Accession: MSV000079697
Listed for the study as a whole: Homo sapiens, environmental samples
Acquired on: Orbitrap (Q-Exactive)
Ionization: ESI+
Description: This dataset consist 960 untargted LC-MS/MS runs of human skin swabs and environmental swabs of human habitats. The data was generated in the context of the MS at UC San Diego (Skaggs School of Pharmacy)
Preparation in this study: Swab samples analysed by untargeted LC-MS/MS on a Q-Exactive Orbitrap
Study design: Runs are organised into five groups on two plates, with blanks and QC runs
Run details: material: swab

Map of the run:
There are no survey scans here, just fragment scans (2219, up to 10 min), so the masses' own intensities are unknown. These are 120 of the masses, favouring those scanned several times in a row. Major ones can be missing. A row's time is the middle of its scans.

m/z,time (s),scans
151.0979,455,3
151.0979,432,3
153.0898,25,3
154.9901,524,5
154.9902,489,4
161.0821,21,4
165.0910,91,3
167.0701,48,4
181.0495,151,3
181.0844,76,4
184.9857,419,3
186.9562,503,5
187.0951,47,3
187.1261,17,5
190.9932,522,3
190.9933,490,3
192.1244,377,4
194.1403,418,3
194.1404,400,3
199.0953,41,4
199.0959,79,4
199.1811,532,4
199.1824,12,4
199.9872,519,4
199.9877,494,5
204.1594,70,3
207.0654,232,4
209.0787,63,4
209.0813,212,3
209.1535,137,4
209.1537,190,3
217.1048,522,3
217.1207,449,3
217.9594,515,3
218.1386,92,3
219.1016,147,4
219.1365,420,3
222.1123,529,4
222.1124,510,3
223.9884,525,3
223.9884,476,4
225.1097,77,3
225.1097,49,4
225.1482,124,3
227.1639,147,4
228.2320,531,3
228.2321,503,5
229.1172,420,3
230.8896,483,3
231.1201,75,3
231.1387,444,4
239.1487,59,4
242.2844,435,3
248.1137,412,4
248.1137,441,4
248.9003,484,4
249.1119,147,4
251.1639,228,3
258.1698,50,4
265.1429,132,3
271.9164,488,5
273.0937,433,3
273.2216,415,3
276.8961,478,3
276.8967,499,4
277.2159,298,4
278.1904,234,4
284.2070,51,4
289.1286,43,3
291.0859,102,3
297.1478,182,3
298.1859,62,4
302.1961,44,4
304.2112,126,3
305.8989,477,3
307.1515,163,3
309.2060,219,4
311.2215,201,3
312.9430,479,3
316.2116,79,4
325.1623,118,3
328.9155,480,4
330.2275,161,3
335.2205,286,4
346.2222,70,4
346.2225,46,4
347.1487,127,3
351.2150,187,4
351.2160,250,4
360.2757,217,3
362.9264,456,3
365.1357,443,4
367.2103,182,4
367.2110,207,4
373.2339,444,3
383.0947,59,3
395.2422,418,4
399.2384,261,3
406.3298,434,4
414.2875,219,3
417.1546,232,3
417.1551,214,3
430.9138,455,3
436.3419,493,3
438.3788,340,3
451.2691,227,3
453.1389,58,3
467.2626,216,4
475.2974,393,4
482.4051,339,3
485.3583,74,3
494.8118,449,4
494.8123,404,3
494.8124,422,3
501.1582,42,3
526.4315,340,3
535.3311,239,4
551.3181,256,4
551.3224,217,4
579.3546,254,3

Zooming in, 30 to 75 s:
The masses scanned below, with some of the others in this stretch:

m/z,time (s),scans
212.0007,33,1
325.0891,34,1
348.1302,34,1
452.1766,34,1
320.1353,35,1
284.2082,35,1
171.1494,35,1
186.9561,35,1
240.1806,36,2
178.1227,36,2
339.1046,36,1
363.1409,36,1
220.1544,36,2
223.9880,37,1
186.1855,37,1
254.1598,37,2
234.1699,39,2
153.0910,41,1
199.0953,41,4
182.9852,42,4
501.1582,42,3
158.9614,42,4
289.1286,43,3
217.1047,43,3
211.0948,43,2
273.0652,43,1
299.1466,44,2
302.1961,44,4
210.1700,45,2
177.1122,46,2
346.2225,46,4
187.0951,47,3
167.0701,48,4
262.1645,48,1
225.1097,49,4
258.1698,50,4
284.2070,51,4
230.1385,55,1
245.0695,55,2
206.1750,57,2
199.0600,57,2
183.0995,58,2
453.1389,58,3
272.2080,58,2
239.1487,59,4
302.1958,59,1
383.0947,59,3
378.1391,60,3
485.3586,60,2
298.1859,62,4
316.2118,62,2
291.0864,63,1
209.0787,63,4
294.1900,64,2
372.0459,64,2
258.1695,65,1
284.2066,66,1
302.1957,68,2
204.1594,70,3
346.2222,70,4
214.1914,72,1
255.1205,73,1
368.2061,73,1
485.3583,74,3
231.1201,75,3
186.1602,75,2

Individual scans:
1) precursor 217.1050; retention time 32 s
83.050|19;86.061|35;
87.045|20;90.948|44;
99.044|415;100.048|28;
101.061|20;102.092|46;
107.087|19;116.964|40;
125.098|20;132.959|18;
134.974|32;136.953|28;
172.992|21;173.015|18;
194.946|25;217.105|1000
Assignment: Low-mass fragments fit 86.061 C4H8NO+.

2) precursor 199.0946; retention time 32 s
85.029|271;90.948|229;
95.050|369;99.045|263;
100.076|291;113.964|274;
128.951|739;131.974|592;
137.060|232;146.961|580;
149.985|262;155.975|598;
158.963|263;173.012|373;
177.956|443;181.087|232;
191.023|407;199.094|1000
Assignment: Not annotated.

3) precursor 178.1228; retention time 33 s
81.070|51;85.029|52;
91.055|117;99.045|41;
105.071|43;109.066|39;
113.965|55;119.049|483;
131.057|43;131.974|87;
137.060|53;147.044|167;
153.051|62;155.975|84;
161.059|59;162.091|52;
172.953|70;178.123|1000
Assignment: C11H16NO+; most likely C11H15NO as [M+H]+. No structure assigned. Estimated probability 0.82.
Assigned peaks:
m/z 178.123 C11H16NO+ (precursor)
m/z 162.091 C10H12NO+ (CH4 lost)
m/z 119.049 C8H7O+ (C3H9N lost)
m/z 91.055 C7H7+ (C4H9NO lost)
m/z 81.070 C6H9+ (C5H7NO lost)

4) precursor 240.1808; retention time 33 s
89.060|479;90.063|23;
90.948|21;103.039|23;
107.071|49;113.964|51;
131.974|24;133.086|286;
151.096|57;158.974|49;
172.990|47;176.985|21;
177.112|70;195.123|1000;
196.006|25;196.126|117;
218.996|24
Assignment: Likely 3,6,9,12-Tetraoxatetradecan-1-ol, CCOCCOCCOCCOCCO (C10H22O5, [M+NH4]+). Estimated probability 0.72. Likely class: Organooxygen compounds.
Assigned peaks:
m/z 195.123 C8H19O5+ (C2H7N lost)
m/z 177.112 C8H17O4+
m/z 151.096 C6H15O4+ (C4H11NO lost)
m/z 107.071 C4H11O3+
m/z 89.060 C4H9O2+
Candidates for C10H22O5 [M+NH4]+, with the chance of each:
3,6,9,12-Tetraoxatetradecan-1-ol, CCOCCOCCOCCOCCO (0.72)
none of these (0.28)

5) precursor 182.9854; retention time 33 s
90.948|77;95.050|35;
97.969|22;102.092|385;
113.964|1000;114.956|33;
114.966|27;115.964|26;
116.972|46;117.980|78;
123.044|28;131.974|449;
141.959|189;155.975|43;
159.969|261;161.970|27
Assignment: Likely iron adduct ion: FeC5H7N2O2+. Estimated probability 0.70.

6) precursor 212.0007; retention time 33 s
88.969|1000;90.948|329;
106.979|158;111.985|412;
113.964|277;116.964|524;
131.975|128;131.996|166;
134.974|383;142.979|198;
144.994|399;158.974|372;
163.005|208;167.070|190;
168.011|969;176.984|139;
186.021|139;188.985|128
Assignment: Likely iron adduct ion: FeC7H10NO3+. Estimated probability 0.93.

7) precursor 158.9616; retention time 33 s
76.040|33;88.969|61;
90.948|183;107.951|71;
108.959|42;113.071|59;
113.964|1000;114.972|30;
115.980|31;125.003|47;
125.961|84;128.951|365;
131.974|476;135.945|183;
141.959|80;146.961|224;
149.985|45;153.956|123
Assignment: Reads as salt cluster ion. Estimated probability 0.80.

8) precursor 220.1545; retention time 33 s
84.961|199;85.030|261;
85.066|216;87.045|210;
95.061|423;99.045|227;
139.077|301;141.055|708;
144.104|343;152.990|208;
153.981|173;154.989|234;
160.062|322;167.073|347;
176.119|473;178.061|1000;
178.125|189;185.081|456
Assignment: Ion formula probably C10H22NO4+. This scan alone may not settle the call. Much of the strong signal is not assigned to this ion.

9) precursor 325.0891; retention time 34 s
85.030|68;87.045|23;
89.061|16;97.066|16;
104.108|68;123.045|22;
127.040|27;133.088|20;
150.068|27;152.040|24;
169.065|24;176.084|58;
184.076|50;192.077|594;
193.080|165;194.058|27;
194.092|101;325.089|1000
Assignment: Ion formula probably C13H18NaO8+. This scan alone may not settle the call. Estimated probability 0.84.
Assigned peaks:
m/z 325.089 C13H18NaO8+ (precursor)
m/z 169.065 C12H9O+
m/z 127.040 C6H7O3+

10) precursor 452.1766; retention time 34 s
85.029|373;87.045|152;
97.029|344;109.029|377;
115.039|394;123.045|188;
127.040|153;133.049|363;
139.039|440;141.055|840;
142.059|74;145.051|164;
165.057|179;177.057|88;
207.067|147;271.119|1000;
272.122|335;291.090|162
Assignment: Tentatively COc1cc(OC2OC(COC3OCC(O)(CO)C3O)C(O)C(O)C2O)ccc1O or a related isomer (C18H26O12, [M+NH4]+). Estimated probability 0.51.
Assigned peaks:
m/z 271.119 C13H19O6+
m/z 165.057 C12H7N+•
m/z 141.055 C7H9O3+
m/z 139.039 C7H7O3+
m/z 133.049 C5H9O4+
m/z 115.039 C5H7O3+
m/z 109.029 C6H5O2+
m/z 97.029 C5H5O2+
m/z 85.029 C4H5O2+

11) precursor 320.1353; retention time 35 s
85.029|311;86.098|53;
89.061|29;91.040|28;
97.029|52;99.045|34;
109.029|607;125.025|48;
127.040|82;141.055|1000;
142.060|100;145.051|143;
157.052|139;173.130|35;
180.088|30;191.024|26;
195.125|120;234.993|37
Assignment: Ion formula probably C13H22NO8+. This scan alone may not settle the call. Estimated probability 0.60.
Assigned peaks:
m/z 195.125 C11H17NO2+•
m/z 157.052 C10H7NO+•
m/z 141.055 C7H9O3+
m/z 125.025 C6H5O3+
m/z 109.029 C6H5O2+
m/z 97.029 C5H5O2+
m/z 85.029 C4H5O2+

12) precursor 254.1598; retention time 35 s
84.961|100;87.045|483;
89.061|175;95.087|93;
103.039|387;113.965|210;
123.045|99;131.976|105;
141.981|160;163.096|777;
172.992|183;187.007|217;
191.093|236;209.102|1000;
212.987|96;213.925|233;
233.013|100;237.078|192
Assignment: C10H24NO6+; most likely C10H20O6 as [M+NH4]+. No structure assigned. Estimated probability 0.75.
Assigned peaks:
m/z 209.102 C8H17O6+ (C2H7N lost)
m/z 163.096 C7H15O4+ (C3H9NO2 lost)
m/z 123.045 C7H7O2+
m/z 103.039 C4H7O3+
m/z 95.087 C7H11+
m/z 87.045 C4H7O2+

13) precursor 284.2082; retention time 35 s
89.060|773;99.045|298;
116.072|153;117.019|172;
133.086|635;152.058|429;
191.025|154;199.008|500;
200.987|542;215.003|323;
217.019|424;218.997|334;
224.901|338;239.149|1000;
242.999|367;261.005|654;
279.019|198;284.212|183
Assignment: No annotation.

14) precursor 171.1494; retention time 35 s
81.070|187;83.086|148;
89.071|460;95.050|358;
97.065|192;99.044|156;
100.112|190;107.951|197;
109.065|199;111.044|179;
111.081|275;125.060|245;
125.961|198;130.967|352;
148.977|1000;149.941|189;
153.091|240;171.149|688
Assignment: Ion formula probably C9H19N2O+. This scan alone may not settle the call. Much of the strong signal is not assigned to this ion.

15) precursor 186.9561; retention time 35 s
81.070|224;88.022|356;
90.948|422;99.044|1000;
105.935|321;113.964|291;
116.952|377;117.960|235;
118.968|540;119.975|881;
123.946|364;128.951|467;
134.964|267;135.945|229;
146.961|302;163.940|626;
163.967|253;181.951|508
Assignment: Reads as inorganic or metal-containing ion. This scan alone may not settle the call. Estimated probability 0.78.

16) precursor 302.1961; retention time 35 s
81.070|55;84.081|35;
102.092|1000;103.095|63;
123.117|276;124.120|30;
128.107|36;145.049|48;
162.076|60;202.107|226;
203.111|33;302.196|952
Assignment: Tentatively CC1(C)CC(OC(=O)CCC(=O)O)CC(C)(C)N1CCO or a related isomer (C15H27NO5, [M+H]+). Estimated probability 0.51.
Assigned peaks:
m/z 302.196 C15H28NO5+ (precursor)
m/z 202.107 C9H16NO4+
m/z 162.076 C6H12NO4+
m/z 145.049 C6H9O4+
m/z 123.117 C9H15+
m/z 102.092 C5H12NO+
m/z 81.070 C6H9+

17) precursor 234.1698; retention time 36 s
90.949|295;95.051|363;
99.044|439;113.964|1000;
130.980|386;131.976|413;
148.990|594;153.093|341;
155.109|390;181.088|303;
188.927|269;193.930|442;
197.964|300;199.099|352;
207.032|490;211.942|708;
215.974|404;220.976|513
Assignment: Ion formula probably C11H24NO4+. This scan alone may not settle the call. Much of the strong signal is not assigned to this ion.

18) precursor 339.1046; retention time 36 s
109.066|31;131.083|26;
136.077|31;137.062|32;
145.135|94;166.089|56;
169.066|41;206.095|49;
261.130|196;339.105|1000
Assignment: The ion is C14H20NaO8+. This scan alone may not settle the call.

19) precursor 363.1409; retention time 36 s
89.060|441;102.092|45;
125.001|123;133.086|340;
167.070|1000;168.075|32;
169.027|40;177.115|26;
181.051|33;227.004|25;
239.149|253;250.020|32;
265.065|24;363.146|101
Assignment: C12H28O10P+; most likely C12H27O10P as [M+H]+. No structure assigned. Estimated probability 0.83. Likely class: Organic phosphoric acids and derivatives.
Assigned peaks:
m/z 363.146 C12H28O10P+ (precursor)
m/z 239.149 C10H23O6+
m/z 169.027 C4H10O5P+
m/z 167.070 C9H11O3+
m/z 133.086 C6H13O3+
m/z 89.060 C4H9O2+
Candidates for C12H27O10P [M+H]+, with the chance of each:
hexaethylene glycol monophosphate, O=P(O)(O)OCCOCCOCCOCCOCCOCCO (0.45)
bis[2-[2-(2-hydroxyethoxy)ethoxy]ethyl] hydrogen phosphate, O=P(O)(OCCOCCOCCO)OCCOCCOCCO (0.04)
none of these (0.51)

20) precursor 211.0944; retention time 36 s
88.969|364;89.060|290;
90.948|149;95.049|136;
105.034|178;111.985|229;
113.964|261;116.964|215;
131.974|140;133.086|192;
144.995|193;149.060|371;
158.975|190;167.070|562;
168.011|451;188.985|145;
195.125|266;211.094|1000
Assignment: Ion formula probably C9H16NaO4+. This scan alone may not settle the call.

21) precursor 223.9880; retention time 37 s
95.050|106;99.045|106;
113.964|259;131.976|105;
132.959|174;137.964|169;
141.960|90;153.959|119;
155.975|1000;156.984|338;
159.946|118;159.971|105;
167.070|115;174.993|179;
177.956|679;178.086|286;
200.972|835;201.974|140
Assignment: Reads as inorganic or metal-containing ion. Estimated probability 0.80.

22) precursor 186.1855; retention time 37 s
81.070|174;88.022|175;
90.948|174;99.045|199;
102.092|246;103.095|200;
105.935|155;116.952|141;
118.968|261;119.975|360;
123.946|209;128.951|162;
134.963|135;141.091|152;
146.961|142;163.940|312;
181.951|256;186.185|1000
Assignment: Reads as inorganic or metal-containing ion. Estimated probability 0.80.

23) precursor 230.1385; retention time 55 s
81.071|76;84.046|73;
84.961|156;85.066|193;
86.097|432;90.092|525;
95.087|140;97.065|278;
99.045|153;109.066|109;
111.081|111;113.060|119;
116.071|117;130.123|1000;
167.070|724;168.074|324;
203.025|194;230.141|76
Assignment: The ion is C11H20NO4+. Estimated probability 0.99.
Assigned peaks:
m/z 230.141 C11H20NO4+ (precursor)
m/z 167.070 C9H11O3+
m/z 113.060 C6H9O2+
m/z 111.081 C7H11O+
m/z 109.066 C7H9O+
m/z 99.045 C5H7O2+
m/z 97.065 C6H9O+
m/z 85.066 C5H9O+
m/z 81.071 C6H9+

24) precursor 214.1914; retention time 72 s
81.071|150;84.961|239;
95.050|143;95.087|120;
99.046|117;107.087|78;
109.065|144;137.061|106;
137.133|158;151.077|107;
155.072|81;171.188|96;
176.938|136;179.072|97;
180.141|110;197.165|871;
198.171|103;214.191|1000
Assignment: C11H24N3O+; most likely C11H23N3O as [M+H]+. No structure assigned. Estimated probability 0.91.
Assigned peaks:
m/z 214.191 C11H24N3O+ (precursor)
m/z 197.165 C11H21N2O+ (NH3 lost)
m/z 137.133 C10H17+ (CH7N3O lost)
m/z 109.065 C7H9O+
m/z 95.050 C6H7O+
m/z 81.071 C6H9+
Candidates for C11H23N3O [M+H]+, with the chance of each:
(5-amino-1,3,3-trimethylcyclohexyl)methylurea, CC1(C)CC(N)CC(C)(CNC(N)=O)C1 (0.23)
[3-(aminomethyl)-3,5,5-trimethylcyclohexyl]urea, CC1(C)CC(NC(N)=O)CC(C)(CN)C1 (0.04)
none of these (0.73)

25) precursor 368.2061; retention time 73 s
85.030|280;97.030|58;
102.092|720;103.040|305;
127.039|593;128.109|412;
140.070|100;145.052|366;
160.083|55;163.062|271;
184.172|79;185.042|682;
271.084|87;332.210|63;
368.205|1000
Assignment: Low-mass fragments fit 145.052 C7H5N4+, 127.039 C6H7O3+, 102.092 C5H12NO+.

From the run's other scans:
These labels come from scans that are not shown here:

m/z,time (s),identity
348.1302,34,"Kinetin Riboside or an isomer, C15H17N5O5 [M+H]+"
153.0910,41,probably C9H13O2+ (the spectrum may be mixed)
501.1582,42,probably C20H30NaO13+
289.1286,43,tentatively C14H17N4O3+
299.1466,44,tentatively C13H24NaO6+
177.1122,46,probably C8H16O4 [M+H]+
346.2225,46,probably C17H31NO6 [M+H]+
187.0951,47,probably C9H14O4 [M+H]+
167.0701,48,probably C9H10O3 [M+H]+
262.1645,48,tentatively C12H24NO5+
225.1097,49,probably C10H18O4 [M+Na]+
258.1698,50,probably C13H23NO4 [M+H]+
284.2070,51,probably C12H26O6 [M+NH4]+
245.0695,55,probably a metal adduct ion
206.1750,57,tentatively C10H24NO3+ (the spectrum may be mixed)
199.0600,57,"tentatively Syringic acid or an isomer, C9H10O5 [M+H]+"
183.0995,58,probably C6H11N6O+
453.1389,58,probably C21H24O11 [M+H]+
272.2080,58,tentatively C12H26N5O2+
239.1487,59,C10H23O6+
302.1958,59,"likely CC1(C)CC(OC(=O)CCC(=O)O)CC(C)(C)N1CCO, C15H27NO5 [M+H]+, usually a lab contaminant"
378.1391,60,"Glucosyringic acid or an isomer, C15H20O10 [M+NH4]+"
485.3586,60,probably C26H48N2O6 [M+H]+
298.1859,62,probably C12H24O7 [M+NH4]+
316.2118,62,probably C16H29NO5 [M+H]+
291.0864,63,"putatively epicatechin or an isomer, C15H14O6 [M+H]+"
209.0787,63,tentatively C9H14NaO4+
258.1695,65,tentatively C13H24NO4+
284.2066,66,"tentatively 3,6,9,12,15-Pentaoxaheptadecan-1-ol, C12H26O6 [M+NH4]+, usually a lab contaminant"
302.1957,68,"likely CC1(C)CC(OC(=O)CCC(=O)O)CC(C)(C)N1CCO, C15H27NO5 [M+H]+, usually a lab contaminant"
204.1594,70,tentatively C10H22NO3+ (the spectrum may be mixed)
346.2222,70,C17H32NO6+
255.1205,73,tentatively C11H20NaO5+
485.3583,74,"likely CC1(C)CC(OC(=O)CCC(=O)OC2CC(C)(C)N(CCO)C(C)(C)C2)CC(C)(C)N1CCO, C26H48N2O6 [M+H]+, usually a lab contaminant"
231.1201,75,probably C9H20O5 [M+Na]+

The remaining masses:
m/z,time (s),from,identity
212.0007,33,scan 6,probably an iron adduct ion
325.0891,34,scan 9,tentatively C13H18NaO8+
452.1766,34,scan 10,"tentatively COc1cc(OC2OC(COC3OCC(O)(CO)C3O)C(O)C(O)C2O)ccc1O or an isomer, C18H26O12 [M+NH4]+"
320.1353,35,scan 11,tentatively C13H22NO8+
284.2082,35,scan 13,no label
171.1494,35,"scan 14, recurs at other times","tentatively C9H19N2O+ (the spectrum may be mixed) (perhaps background, or a peak's tail)"
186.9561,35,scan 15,probably an inorganic or metal-containing ion
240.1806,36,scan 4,"likely 3,6,9,12-Tetraoxatetradecan-1-ol, C10H22O5 [M+NH4]+, usually a lab contaminant"
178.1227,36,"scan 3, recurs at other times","probably C11H15NO [M+H]+ (perhaps background, or a peak's tail)"
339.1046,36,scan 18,probably C14H20NaO8+
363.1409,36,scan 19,probably C12H27O10P [M+H]+
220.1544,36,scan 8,tentatively C10H22NO4+ (the spectrum may be mixed)
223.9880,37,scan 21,probably an inorganic or metal-containing ion
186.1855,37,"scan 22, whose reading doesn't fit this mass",no label
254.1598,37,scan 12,probably C10H20O6 [M+NH4]+
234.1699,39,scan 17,tentatively C11H24NO4+ (the spectrum may be mixed)
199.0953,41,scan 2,no label
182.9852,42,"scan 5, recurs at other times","probably an iron adduct ion (perhaps background, or a peak's tail)"
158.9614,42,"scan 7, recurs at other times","probably a salt cluster ion (perhaps background, or a peak's tail)"
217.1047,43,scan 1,no label
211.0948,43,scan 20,tentatively C9H16NaO4+
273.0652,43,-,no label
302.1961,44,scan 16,"tentatively CC1(C)CC(OC(=O)CCC(=O)O)CC(C)(C)N1CCO or an isomer, C15H27NO5 [M+H]+, usually a lab contaminant"
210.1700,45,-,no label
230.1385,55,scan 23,C11H20NO4+
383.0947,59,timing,probably [M+Na]+ of the molecule that gives 378.1391 (Glucosyringic acid or an isomer)
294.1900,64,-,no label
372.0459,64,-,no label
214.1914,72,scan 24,probably C11H23N3O [M+H]+
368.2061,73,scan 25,no label
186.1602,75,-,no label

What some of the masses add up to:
- At 60 s, 2 masses probably come from one molecule, Glucosyringic acid or an isomer (C15H20O10): 378.1391 [M+NH4]+ and 383.0947 [M+Na]+.